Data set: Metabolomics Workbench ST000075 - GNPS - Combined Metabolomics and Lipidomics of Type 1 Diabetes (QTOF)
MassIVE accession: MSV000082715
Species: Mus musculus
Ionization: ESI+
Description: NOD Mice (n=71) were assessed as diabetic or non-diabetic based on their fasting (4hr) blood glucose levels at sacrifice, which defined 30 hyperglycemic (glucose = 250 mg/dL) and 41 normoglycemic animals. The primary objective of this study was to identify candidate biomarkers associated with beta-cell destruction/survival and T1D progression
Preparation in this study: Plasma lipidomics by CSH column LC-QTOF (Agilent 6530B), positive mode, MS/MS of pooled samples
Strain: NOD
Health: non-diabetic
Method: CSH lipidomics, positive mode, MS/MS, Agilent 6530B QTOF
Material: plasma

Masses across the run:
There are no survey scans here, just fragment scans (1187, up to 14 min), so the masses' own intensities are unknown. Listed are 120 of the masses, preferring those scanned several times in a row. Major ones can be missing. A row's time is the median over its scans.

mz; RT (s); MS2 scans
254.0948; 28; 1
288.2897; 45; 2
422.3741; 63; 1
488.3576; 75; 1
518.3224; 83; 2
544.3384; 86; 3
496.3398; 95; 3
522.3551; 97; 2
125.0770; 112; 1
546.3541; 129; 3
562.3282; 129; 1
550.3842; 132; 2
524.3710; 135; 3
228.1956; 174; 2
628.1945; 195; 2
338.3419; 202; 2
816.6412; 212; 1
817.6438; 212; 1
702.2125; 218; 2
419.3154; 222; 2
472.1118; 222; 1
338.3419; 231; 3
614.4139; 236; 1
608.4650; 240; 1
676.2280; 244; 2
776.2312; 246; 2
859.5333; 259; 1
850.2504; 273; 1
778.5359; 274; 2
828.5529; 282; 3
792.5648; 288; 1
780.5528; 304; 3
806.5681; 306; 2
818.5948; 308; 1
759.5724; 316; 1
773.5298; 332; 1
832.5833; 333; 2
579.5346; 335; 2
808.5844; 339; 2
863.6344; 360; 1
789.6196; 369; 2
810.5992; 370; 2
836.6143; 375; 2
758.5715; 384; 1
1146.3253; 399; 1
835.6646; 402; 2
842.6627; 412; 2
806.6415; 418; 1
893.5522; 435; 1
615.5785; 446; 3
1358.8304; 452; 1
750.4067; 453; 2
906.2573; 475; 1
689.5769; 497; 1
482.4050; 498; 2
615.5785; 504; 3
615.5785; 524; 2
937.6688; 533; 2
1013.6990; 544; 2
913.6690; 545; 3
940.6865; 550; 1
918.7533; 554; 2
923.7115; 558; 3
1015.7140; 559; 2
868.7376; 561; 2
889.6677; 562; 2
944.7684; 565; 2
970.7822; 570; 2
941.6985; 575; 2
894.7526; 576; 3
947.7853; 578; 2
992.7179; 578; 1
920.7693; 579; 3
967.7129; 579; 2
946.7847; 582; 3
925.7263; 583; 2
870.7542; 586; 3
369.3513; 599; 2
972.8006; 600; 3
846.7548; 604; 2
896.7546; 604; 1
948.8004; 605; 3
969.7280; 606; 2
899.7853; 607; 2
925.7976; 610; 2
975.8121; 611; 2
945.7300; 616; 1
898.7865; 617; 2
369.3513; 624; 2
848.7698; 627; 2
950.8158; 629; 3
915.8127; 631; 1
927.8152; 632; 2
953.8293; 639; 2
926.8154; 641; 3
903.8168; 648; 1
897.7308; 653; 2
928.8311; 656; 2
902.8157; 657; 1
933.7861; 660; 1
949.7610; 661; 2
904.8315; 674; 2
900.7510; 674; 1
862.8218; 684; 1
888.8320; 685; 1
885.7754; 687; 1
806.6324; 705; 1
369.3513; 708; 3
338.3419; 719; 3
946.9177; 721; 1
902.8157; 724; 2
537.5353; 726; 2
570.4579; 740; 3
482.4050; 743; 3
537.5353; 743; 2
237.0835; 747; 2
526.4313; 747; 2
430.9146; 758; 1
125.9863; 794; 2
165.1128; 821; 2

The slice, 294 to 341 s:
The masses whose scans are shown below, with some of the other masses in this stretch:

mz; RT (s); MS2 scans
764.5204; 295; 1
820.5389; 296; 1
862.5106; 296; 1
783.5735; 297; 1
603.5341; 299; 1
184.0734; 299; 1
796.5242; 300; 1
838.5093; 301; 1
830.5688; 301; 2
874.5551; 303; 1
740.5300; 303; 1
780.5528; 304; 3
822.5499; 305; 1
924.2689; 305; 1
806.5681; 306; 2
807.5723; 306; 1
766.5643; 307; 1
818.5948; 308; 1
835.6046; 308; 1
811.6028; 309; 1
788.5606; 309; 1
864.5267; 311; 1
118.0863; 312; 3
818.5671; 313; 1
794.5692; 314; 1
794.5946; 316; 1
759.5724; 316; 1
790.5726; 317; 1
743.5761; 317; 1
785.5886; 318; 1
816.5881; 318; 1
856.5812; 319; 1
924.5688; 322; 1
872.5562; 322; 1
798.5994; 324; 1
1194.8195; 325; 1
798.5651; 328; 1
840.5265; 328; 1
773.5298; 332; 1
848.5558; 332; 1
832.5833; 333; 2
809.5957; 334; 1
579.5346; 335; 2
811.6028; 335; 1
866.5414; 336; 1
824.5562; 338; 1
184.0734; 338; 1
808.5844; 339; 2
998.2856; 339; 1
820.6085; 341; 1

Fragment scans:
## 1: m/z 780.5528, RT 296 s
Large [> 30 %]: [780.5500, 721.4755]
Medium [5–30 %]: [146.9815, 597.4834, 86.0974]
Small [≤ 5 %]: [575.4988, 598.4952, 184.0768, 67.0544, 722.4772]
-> A weak lead: PC 34:2, C42H80NO8P, [M+Na]+. (p = 0.59).
Peaks: 780.5500 C42H80NNaO8P+ (precursor) | 721.4755 C39H71NaO8P+ (C3H9N lost) | 575.4988 C35H68NaO4+ | 146.9815 C2H5NaO4P+ | 67.0544 C5H7+

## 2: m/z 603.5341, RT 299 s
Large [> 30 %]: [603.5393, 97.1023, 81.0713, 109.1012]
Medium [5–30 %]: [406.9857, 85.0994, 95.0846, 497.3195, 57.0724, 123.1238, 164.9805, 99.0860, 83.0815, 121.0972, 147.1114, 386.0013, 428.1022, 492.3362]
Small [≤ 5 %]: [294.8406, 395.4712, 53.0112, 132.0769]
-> Small ions: 121.0972 C4H13N2O2+, 109.1012 C8H13+, 95.0846 C7H11+.

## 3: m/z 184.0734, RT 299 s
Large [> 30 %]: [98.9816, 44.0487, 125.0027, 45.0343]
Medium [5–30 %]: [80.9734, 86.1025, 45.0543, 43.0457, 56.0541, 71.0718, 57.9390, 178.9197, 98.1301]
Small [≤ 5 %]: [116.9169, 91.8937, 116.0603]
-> The ion is C5H15NO4P+. Much of the strong signal is not assigned to this ion.

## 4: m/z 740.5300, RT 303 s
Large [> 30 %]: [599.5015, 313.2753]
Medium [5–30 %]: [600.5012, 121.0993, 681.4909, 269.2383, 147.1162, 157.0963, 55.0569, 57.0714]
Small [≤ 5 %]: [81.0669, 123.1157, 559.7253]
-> Tentative composition C41H74NO10+. The call may need more than this one scan. (p = 0.54).
Peaks: 681.4909 C39H69O9+ (C2H5NO lost) | 600.5012 C38H66NO4+ (C3H8O6 lost) | 599.5015 C39H67O4+ (C2H7NO6 lost) | 313.2753 C22H35N+• | 147.1162 C11H15+ | 123.1157 C9H15+

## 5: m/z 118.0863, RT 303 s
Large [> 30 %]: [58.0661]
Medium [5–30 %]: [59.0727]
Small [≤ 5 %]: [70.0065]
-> The ion is C5H12NO2+.

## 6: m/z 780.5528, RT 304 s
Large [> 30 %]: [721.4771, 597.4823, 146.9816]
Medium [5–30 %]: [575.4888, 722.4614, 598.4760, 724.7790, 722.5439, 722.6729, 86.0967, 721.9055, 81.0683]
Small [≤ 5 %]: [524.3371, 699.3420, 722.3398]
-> Probably PC 34:2, C42H80NO8P, as [M+Na]+. (p = 0.89).
Peaks: 721.4771 C39H71NaO8P+ (C3H9N lost) | 146.9816 C2H5NaO4P+ | 86.0967 C5H12N+

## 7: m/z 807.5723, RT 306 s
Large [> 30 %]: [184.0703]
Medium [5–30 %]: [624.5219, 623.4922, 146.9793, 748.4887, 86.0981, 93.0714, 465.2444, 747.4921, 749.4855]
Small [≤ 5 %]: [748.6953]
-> Tentative composition C44H82NNaO8P+. (p = 0.79) Class: Glycerophospholipids. What was isolated is the M+1 isotope of that ion.

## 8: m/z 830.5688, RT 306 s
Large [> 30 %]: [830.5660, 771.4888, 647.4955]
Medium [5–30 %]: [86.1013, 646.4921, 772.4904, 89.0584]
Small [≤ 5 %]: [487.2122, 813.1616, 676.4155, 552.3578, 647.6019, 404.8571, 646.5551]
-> Probably PC 38:5, C46H82NO8P, as [M+Na]+. (p = 0.75).
Peaks: 830.5660 C46H82NNaO8P+ (precursor) | 771.4888 C43H73NaO8P+ (C3H9N lost) | 552.3578 C32H52NNaO3P+

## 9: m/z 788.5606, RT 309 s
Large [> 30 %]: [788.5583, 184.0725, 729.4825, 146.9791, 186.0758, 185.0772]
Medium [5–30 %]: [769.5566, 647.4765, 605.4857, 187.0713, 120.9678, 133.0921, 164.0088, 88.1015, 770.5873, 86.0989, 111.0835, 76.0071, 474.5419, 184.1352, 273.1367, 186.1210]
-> A weak lead: PC O-38:8, C46H78NO7P, [M+H]+. (p = 0.58).
Peaks: 788.5583 C46H79NO7P+ (precursor) | 729.4825 C43H70O7P+ (C3H9N lost) | 647.4765 C39H68O5P+ (C7H11NO2 lost) | 186.0758 C8H12NO4+ | 184.0725 C5H15NO4P+ | 120.9678 C2H2O4P+

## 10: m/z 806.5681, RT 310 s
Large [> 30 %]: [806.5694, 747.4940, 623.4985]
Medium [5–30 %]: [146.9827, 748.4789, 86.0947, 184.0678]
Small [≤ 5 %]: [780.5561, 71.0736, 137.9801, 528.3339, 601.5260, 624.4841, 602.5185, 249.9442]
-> The ion is C44H82NNaO8P+. (p = 0.90). Class: Glycerophospholipids.
Peaks: 806.5694 C44H82NNaO8P+ (precursor) | 747.4940 C41H73NaO8P+ (C3H9N lost) | 137.9801 C3HNNaO4+

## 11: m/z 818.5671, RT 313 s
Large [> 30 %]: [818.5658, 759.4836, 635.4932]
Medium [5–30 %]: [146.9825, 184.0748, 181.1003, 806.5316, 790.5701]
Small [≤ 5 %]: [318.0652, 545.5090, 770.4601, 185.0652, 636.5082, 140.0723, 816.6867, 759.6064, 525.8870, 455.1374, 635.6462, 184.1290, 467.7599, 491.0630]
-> Tentative composition C47H81NO8P+.

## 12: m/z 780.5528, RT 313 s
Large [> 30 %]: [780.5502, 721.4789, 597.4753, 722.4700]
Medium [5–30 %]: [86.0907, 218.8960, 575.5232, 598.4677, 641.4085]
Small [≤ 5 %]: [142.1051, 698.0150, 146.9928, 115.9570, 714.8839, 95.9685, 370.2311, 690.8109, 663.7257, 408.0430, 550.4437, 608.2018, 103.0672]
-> A weak lead: PC 34:2, C42H80NO8P, [M+Na]+. (p = 0.54).
Peaks: 780.5502 C42H80NNaO8P+ (precursor) | 722.4700 C38H70NNaO8P+ (C4H10 lost) | 721.4789 C39H71NaO8P+ (C3H9N lost)

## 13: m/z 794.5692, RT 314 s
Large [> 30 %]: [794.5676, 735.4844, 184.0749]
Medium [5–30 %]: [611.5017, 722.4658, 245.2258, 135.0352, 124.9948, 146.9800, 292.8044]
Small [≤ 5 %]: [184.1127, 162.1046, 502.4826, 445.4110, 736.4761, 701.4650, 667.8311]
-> Tentative composition C45H81NO8P+.

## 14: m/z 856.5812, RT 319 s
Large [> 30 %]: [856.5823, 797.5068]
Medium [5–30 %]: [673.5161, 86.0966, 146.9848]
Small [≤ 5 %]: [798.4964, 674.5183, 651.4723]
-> Ion C48H84NNaO8P+, likely [M+Na]+ of C48H84NO8P; structure open. (p = 0.84). Class: Glycerophospholipids.
Peaks: 856.5823 C48H84NNaO8P+ (precursor) | 797.5068 C45H75NaO8P+ (C3H9N lost) | 146.9848 C4H4O4P+ | 86.0966 C5H12N+

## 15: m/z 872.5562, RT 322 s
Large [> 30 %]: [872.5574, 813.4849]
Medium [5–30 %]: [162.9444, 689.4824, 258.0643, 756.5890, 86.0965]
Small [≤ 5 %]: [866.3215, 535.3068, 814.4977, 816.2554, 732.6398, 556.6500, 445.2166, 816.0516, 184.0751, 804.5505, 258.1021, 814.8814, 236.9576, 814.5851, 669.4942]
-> Elutes with scan 14, and the two masses fit one molecule, C48H84NO8P, as [M+Na]+ there and [M+K]+ here. From this scan alone: Mass differences fit C3H9N to 813.4849. Small ions: 86.0965 C5H12N+.

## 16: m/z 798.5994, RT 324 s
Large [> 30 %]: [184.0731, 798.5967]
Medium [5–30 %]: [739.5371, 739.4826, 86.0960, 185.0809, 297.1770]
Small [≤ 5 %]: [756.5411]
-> Tentative composition C45H85NO8P+. (p = 0.89). Class: Glycerophospholipids.
Peaks: 798.5967 C45H85NO8P+ (precursor) | 185.0809 C9H13O4+ | 184.0731 C5H15NO4P+ | 86.0960 C5H12N+

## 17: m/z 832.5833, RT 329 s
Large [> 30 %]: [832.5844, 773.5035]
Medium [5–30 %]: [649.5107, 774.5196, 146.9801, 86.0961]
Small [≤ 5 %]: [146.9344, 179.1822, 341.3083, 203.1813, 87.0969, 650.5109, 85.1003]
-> Tentative composition C46H84NNaO8P+. This scan alone may not settle the call. (p = 0.73).
Peaks: 832.5844 C46H84NNaO8P+ (precursor) | 774.5196 C43H76NaO8P+• | 86.0961 C5H12N+ | 85.1003 C6H13+

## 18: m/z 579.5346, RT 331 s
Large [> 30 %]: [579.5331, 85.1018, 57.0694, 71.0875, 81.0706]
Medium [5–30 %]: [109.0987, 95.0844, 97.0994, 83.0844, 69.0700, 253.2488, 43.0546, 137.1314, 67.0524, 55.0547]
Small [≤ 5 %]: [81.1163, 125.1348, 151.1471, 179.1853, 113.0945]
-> Tentative composition C37H71O4+. This scan alone may not settle the call. (p = 0.89).
Peaks: 579.5331 C37H71O4+ (precursor) | 151.1471 C11H19+ | 137.1314 C10H17+ | 85.1018 C6H13+ | 81.0706 C6H9+ | 69.0700 C5H9+ | 57.0694 C4H9+ | 55.0547 C4H7+ | 43.0546 C3H7+

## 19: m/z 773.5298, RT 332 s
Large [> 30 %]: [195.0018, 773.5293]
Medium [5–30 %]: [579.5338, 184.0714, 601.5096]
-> Tentative composition C40H79NaO10P+.
Peaks: 773.5293 C40H79NaO10P+ (precursor) | 195.0018 C3H9NaO6P+

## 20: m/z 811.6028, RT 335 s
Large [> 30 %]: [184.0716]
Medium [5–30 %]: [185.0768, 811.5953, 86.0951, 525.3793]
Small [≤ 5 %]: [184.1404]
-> Tentative composition C46H85NO8P+. What was isolated is the M+1 isotope of that ion.

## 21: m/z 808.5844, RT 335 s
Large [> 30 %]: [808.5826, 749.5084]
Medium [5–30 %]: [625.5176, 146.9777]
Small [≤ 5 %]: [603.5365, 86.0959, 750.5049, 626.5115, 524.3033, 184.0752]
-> The ion is C44H84NNaO8P+. (p = 0.95). Class: Glycerophospholipids.
Peaks: 808.5826 C44H84NNaO8P+ (precursor) | 750.5049 C40H74NNaO8P+ (C4H10 lost) | 749.5084 C41H75NaO8P+ (C3H9N lost) | 184.0752 C12H10NO+ | 86.0959 C5H12N+

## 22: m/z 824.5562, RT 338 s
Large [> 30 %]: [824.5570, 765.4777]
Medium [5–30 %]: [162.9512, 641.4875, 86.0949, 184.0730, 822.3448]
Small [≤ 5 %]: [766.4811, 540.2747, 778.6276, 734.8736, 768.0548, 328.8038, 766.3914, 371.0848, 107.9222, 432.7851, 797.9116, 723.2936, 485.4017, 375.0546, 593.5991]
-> Tentative composition C47H80NNaO7P+.

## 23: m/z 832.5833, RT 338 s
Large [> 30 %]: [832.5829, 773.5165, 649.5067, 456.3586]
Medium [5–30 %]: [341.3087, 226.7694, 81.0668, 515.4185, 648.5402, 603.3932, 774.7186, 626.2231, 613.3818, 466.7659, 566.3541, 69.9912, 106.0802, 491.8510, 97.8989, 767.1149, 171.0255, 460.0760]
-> Tentative composition C46H84NNaO8P+. (p = 0.75). Class: Glycerophospholipids.
Peaks: 832.5829 C46H84NNaO8P+ (precursor) | 613.3818 C31H59NaO8P+ | 515.4185 C28H61NaO4P+ | 341.3087 C24H39N+• | 171.0255 C5H8NaO5+

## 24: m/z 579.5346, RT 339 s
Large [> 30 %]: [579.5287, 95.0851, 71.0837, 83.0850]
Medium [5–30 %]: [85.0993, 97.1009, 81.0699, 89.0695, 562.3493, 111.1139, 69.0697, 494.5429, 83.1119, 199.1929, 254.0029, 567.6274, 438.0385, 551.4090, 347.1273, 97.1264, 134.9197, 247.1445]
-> Small ions: 97.1009 C7H13+, 95.0851 C7H11+, 83.0850 C6H11+, 81.0699 C6H9+, 69.0697 C5H9+.

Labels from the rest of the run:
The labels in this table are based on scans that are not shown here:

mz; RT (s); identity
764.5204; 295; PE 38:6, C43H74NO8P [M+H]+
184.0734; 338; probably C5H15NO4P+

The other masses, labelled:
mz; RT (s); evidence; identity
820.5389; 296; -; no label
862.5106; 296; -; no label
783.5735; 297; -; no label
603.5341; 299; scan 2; no label
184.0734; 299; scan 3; probably C5H15NO4P+ (the spectrum may be mixed)
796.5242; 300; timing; probably [M+K]+ of the molecule that gives 780.5528 (likely PC 34:2)
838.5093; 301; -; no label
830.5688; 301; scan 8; likely PC 38:5, C46H82NO8P [M+Na]+
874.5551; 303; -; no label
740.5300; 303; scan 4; tentatively C41H74NO10+
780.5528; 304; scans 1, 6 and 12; likely PC 34:2, C42H80NO8P [M+Na]+
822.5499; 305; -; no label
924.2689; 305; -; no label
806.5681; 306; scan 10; C44H82NNaO8P+
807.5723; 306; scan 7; perhaps an isotope peak of C44H82NNaO8P+
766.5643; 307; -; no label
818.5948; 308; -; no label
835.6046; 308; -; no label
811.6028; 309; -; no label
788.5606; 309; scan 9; tentatively PC O-38:8, C46H78NO7P [M+H]+
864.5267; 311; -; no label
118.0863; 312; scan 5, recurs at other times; probably C5H12NO2+ (perhaps background, or a peak's tail)
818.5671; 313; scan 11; tentatively C47H81NO8P+
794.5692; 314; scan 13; tentatively C45H81NO8P+
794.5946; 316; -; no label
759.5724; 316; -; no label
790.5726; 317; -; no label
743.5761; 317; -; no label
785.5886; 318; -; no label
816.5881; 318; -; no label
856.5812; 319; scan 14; probably C48H84NO8P [M+Na]+
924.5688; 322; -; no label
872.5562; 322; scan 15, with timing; probably [M+K]+ of the molecule that gives 856.5812 (C48H84NO8P)
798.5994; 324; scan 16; tentatively C45H85NO8P+
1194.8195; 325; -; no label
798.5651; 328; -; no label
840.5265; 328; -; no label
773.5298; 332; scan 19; tentatively C40H79NaO10P+
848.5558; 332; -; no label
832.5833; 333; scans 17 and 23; tentatively C46H84NNaO8P+
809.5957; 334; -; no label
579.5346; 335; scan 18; tentatively C37H71O4+
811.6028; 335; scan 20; perhaps an isotope peak of C46H85NO8P+
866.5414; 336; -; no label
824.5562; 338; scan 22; tentatively C47H80NNaO7P+
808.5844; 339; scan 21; C44H84NNaO8P+
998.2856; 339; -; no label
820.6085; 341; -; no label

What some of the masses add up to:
- At 304 s, 2 masses probably come from one molecule, likely PC 34:2 (C42H80NO8P): 780.5528 [M+Na]+ and 796.5242 [M+K]+.
- At 319 s, 2 masses probably come from one molecule, C48H84NO8P: 856.5812 [M+Na]+ and 872.5562 [M+K]+.